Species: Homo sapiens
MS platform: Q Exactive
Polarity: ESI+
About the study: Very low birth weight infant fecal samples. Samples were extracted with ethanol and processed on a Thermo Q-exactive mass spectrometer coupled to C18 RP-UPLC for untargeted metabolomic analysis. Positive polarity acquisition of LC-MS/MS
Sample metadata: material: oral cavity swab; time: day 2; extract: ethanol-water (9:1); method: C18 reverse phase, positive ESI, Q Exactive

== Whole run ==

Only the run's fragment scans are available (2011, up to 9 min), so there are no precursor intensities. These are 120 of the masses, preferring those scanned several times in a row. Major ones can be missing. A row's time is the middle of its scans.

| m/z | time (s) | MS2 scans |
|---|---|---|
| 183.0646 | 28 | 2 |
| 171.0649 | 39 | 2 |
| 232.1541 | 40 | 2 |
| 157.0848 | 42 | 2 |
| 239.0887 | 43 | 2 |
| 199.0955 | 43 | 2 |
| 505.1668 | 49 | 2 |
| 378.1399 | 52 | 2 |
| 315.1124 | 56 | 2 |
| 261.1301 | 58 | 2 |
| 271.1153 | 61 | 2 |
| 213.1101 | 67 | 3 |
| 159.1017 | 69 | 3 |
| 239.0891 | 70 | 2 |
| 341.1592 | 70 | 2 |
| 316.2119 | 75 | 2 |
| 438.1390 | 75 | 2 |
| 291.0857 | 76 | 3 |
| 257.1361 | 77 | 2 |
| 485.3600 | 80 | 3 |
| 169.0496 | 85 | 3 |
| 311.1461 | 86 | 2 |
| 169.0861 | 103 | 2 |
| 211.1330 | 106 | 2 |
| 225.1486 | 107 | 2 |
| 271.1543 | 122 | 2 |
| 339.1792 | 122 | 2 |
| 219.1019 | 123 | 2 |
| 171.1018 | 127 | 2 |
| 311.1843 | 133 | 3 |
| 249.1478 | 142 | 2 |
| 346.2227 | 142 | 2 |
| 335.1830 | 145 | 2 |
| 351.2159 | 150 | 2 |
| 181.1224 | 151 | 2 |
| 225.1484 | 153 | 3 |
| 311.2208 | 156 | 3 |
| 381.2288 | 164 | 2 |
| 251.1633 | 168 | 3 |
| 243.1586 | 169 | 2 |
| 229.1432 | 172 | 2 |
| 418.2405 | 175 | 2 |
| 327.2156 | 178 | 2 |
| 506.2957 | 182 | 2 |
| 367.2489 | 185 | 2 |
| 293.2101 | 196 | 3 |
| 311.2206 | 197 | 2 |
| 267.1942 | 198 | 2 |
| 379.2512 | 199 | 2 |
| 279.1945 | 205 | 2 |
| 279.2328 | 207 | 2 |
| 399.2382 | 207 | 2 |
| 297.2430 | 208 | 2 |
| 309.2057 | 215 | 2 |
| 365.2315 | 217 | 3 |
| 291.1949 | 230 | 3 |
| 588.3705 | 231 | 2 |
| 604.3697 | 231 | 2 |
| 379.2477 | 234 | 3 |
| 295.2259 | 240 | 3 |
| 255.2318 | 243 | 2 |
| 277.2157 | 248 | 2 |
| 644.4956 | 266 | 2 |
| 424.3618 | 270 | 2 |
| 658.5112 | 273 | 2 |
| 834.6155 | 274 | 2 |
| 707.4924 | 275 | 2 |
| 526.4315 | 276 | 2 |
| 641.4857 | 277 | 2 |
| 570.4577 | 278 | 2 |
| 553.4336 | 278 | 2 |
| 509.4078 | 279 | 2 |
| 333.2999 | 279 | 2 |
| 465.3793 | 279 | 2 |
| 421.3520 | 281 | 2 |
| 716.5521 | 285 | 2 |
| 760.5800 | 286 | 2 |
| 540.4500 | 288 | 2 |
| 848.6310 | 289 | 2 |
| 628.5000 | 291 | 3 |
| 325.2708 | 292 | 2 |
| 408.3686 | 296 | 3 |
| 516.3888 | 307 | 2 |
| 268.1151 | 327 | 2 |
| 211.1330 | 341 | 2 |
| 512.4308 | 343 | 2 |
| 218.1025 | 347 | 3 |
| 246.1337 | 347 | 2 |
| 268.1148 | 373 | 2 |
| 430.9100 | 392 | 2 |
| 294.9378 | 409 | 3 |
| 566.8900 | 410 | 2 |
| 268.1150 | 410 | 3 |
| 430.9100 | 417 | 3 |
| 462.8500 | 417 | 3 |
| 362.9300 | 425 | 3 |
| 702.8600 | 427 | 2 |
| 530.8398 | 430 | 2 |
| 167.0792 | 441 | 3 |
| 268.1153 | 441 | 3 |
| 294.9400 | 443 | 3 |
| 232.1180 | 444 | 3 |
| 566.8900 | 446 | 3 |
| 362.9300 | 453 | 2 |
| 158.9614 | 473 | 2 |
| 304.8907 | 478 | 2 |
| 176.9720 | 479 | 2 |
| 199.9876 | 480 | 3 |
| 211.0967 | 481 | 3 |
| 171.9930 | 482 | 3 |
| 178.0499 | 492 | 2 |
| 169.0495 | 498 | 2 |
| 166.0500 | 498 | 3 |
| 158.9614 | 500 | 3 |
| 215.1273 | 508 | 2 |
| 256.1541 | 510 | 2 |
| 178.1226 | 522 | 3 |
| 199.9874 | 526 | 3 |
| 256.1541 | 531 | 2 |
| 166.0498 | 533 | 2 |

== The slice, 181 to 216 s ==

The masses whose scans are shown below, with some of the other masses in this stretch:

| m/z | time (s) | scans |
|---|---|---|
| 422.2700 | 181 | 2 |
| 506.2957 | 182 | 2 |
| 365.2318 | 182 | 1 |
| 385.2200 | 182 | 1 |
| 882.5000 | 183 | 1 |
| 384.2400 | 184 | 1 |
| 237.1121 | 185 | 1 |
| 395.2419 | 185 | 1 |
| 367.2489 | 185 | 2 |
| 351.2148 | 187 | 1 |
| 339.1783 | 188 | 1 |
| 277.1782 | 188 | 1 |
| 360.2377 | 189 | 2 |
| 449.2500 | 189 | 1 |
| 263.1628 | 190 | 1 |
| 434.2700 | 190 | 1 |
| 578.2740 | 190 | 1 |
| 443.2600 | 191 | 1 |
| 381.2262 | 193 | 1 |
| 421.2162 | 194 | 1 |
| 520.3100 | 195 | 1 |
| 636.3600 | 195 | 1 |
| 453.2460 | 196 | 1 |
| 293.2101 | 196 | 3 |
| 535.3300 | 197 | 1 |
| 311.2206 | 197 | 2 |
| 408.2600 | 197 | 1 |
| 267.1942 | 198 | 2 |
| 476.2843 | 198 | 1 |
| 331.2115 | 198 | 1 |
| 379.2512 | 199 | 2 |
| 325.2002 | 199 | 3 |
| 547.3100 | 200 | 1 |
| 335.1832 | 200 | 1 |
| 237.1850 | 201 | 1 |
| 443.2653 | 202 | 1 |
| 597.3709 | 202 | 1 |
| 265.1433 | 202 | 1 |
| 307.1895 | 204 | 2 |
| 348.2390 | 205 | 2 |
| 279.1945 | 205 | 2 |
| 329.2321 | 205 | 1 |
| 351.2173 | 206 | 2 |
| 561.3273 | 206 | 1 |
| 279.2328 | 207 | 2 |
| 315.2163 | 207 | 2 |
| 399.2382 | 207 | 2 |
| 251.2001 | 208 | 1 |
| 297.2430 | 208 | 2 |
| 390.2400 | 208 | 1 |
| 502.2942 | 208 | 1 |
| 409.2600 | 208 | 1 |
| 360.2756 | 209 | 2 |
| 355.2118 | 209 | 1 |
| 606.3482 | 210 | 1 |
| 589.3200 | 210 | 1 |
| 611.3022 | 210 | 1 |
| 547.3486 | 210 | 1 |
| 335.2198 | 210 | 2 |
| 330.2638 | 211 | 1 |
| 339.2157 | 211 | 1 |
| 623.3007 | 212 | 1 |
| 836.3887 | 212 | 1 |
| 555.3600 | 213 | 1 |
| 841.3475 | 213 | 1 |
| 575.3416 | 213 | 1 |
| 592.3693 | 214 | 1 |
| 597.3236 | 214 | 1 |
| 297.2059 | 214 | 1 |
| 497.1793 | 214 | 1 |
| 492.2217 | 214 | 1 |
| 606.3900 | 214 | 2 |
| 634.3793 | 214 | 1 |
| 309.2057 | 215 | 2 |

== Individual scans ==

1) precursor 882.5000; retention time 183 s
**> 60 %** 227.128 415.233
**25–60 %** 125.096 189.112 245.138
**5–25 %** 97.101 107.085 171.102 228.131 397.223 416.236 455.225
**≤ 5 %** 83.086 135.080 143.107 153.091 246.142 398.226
Ion formula probably C42H76NO18+.

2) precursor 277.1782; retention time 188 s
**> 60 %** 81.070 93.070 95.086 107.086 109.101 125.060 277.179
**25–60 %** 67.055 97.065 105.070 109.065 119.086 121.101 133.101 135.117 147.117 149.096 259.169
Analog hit: 4,4a-Dimethyl-6-prop-1-en-2-yl-1,3,4,5,6,7-hexahydronaphthalen-2-one | C=C(C)C1CC=C2CC(=O)CC(C)C2(C)C1 | [M+H]+ | delta +58.0055 | +C2H2O2. That gives C17H24O3 ([M+H]+). The scaffold is a hypothesis.

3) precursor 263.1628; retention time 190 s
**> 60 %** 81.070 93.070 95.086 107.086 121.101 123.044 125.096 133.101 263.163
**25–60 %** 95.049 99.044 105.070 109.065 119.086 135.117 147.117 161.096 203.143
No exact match. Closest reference: FA 18:3;O2 ([M+H-H2O]+ 293.2111), shifted by -30.0470 (-C2H6). That gives C16H23O3+. The scaffold is a hypothesis.

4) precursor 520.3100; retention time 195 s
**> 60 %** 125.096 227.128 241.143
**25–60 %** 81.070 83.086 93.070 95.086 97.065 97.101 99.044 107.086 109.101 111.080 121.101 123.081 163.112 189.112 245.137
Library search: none. Candidate ion formulas, none certain: C25H46NO10+, score 0.32. Small ions: 107.086 C8H11+, 97.101 C7H13+, 95.086 C7H11+, 83.086 C6H11+, 81.070 C6H9+.

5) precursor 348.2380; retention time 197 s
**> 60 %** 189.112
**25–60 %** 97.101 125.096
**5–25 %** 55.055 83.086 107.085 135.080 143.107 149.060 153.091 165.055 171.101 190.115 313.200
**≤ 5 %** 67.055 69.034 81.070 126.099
C17H34NO6+; most likely C17H30O6 as [M+NH4]+. No structure assigned. Likely class: Fatty Acyls.

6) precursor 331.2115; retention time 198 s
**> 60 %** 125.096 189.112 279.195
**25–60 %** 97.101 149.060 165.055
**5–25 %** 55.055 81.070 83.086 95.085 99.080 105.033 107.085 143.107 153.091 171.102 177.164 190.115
C17H31O6+; most likely C17H30O6 as [M+H]+. No structure assigned.

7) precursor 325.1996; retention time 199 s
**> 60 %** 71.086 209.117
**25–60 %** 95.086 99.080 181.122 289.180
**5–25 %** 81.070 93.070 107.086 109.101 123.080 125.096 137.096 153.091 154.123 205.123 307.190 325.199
Ion formula C18H29O5+; adduct and structure open.

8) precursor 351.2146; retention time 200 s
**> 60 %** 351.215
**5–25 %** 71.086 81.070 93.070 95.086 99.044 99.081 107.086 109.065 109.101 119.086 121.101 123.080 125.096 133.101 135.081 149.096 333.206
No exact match. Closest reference: FA 18:3;O2 ([M+H-H2O]+ 293.2111), shifted by +58.0055 (+C2H2O2). Ion formula C20H31O5+. The scaffold is a hypothesis.

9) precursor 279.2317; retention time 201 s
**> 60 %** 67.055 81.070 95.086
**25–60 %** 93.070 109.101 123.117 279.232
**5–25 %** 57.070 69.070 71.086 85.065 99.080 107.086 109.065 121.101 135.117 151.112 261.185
Ion formula C18H31O2+; adduct and structure open. Likely class: Fatty Acyls.

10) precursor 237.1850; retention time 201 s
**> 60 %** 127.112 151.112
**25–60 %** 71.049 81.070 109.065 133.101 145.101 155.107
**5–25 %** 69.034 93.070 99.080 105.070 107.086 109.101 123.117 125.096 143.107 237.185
Ion formula C15H25O2+; adduct and structure open.

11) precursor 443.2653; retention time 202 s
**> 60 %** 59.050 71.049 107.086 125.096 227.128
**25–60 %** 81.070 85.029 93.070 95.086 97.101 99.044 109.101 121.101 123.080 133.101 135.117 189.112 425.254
Ion formula C23H39O8+; adduct and structure open.

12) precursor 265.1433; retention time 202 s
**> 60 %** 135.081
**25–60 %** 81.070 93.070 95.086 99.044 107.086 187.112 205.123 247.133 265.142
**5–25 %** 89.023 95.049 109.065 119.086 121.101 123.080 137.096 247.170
Ion formula probably C13H22NaO4+.

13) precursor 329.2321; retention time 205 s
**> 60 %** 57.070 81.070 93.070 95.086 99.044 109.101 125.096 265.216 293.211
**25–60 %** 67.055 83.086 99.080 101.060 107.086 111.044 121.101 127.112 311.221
C18H33O5+; most likely C18H32O5 as [M+H]+. No structure assigned.

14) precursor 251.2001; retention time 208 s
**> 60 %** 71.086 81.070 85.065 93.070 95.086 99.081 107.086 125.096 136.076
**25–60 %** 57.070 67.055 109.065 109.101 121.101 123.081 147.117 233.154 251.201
Ion formula C16H27O2+; adduct and structure open.

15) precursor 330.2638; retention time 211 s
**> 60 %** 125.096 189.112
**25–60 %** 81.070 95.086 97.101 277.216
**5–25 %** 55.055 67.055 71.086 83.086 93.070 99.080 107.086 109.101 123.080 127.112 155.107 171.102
C18H36NO4+; most likely C18H32O4 as [M+NH4]+. No structure assigned.

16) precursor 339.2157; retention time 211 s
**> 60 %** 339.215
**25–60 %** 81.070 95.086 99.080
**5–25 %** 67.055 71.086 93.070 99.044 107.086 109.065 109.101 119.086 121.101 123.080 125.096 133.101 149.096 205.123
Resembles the [M+H]+ spectrum of FA 18:3;O (m/z 295.2268); the precursor differs by +CO2. Ion C19H31O5+, neutral C19H30O5. Probably a carboxyl group added; the site is not known. The scaffold is a hypothesis.

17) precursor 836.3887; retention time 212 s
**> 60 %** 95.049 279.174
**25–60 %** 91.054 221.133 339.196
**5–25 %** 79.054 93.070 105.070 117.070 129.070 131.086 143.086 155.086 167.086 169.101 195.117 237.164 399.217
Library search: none. Formula: undetermined. Small ions: 143.086 C11H11+, 131.086 C10H11+, 117.070 C9H9+, 93.070 C7H9+, 91.054 C7H7+.

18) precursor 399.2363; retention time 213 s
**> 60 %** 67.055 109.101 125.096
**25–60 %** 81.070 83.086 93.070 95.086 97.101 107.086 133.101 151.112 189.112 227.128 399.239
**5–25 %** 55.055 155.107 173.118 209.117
Ion formula probably C21H35O7+. This scan alone may not settle the call.

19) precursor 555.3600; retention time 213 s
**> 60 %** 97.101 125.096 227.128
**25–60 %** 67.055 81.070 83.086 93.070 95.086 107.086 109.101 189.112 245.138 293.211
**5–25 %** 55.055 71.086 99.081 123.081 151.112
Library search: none. Formula: undetermined. Small ions: 109.101 C8H13+, 107.086 C8H11+, 97.101 C7H13+, 83.086 C6H11+, 67.055 C5H7+.

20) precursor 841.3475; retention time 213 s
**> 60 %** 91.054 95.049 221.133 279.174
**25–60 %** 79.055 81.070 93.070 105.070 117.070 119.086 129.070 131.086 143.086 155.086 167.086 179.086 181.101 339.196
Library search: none. Formula: undetermined. Small ions: 143.086 C11H11+, 131.086 C10H11+, 117.070 C9H9+, 93.070 C7H9+, 91.054 C7H7+.

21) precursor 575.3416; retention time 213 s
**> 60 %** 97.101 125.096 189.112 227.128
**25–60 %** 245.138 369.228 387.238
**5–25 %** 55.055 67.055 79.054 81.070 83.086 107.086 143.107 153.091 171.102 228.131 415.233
Ion formula probably C29H51O11+.

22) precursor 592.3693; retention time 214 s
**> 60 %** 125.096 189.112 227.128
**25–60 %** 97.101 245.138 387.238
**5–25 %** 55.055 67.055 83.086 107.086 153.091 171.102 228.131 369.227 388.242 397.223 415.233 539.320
C29H54NO11+; most likely C29H50O11 as [M+NH4]+. No structure assigned.

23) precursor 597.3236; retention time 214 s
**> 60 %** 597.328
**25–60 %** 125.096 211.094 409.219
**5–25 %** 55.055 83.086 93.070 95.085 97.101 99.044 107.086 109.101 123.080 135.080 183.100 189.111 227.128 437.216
Appears at about the same time as scan 22, and together they fit one molecule, C29H50O11, as [M+NH4]+ there and [M+Na]+ here. That would make the ion C29H50NaO11+.

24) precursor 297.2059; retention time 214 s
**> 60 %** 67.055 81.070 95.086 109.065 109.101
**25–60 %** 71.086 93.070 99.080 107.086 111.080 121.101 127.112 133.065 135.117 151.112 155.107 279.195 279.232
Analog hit: FA 18:3;O | [M+H]+ | delta +1.9793 | +O -CH2. That gives C17H28O4 ([M+H]+). The link is tentative.

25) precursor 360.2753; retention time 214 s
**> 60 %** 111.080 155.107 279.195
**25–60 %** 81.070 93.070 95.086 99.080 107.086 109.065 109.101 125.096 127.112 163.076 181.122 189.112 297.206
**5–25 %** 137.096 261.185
C19H38NO5+; most likely C19H34O5 as [M+NH4]+. No structure assigned.

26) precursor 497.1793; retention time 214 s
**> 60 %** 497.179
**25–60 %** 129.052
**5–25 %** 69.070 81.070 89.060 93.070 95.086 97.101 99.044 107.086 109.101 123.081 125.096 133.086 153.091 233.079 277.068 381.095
C25H30NaO9+; most likely C25H30O9 as [M+Na]+. No structure assigned. This scan alone may not settle the call.

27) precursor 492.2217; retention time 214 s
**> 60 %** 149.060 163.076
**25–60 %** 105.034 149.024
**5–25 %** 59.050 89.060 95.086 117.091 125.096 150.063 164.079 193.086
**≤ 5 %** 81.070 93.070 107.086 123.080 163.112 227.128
Appears at about the same time as scan 26, and the two masses fit one molecule, C25H30O9, as [M+Na]+ there and [M+NH4]+ here. That would make the ion C25H34NO9+.

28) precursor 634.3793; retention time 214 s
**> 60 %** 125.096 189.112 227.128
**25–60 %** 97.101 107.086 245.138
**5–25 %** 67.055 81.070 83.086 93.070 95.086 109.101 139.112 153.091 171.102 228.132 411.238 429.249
C31H56NO12+; most likely C31H52O12 as [M+NH4]+. No structure assigned.

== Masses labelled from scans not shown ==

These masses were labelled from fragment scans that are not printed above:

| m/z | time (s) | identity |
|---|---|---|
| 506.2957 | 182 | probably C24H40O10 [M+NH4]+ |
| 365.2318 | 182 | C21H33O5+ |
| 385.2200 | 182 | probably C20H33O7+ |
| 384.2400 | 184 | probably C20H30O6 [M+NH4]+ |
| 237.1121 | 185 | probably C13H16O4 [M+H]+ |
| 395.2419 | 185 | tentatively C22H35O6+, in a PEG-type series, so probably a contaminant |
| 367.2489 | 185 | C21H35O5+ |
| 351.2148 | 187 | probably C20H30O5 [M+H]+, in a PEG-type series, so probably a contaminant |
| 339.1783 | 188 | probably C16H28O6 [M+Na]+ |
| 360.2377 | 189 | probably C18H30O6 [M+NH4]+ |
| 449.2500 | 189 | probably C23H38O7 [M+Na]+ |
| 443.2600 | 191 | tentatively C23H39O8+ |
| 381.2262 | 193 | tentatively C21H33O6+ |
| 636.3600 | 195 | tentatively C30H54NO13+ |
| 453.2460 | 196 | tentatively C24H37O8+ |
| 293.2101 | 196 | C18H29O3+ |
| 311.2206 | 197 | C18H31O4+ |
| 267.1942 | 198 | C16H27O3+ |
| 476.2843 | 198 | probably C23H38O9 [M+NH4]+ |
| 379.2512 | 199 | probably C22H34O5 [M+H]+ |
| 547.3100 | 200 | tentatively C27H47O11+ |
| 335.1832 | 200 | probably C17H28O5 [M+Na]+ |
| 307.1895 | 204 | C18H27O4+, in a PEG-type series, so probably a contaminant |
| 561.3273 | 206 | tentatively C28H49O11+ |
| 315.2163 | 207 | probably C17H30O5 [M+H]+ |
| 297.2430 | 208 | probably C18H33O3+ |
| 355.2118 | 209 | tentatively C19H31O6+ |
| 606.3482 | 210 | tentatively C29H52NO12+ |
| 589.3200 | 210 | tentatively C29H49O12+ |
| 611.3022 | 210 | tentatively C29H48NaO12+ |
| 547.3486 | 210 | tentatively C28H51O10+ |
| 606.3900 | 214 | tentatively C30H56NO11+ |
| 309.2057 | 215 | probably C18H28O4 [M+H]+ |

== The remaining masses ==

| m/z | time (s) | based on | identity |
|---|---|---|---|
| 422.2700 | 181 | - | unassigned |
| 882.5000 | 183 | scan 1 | tentatively C42H76NO18+ |
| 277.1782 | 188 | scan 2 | probably C17H24O3 [M+H]+ |
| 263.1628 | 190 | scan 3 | C16H23O3+, in a PEG-type series, so probably a contaminant |
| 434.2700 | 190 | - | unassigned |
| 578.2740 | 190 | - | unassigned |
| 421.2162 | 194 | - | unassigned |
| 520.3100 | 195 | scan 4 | unassigned |
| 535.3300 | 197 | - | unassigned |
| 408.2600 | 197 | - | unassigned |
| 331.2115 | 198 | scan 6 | probably C17H30O6 [M+H]+ |
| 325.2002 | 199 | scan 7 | C18H29O5+ |
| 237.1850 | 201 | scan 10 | C15H25O2+ |
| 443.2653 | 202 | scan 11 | C23H39O8+ |
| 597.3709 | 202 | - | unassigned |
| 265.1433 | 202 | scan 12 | tentatively C13H22NaO4+ |
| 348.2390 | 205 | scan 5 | probably C17H30O6 [M+NH4]+ |
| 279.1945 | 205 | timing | probably [M+H-2H2O]+ of the molecule that gives 315.2163 (C17H30O5) |
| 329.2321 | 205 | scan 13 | probably C18H32O5 [M+H]+ |
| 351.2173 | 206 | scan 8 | C20H31O5+, in a PEG-type series, so probably a contaminant |
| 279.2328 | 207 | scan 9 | C18H31O2+ |
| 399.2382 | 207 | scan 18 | tentatively C21H35O7+ |
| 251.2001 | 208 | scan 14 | C16H27O2+ |
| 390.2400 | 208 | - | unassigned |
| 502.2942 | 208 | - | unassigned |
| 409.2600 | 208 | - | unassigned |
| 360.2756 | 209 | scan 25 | probably C19H34O5 [M+NH4]+ |
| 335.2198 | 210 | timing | probably [M+Na]+ of the molecule that gives 330.2638 (C18H32O4) |
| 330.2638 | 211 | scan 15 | probably C18H32O4 [M+NH4]+ |
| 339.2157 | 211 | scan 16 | probably C19H30O5 [M+H]+ |
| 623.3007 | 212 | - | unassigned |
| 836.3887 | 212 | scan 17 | unassigned |
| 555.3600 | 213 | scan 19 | unassigned |
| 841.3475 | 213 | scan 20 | unassigned |
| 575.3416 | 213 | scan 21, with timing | probably [M+H]+ of the molecule that gives 592.3693 (C29H50O11) |
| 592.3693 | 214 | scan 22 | probably C29H50O11 [M+NH4]+ |
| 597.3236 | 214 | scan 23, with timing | probably [M+Na]+ of the molecule that gives 592.3693 (C29H50O11) |
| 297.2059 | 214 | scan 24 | probably C17H28O4 [M+H]+ |
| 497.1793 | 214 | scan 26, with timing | probably [M+Na]+ of the molecule that gives 492.2217 (C25H30O9) |
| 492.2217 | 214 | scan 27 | probably C25H30O9 [M+NH4]+ |
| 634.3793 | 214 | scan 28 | probably C31H52O12 [M+NH4]+ |

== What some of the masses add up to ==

- At 207 s, 2 masses probably come from one molecule, C17H30O5: 315.2163 [M+H]+ and 279.1945 [M+H-2H2O]+.
- At 211 s, 2 masses probably come from one molecule, C18H32O4: 330.2638 [M+NH4]+ and 335.2198 [M+Na]+.
- At 214 s, 3 masses probably come from one molecule, C29H50O11: 592.3693 [M+NH4]+, 575.3416 [M+H]+ and 597.3236 [M+Na]+.
- At 214 s, 2 masses probably come from one molecule, C25H30O9: 492.2217 [M+NH4]+ and 497.1793 [M+Na]+.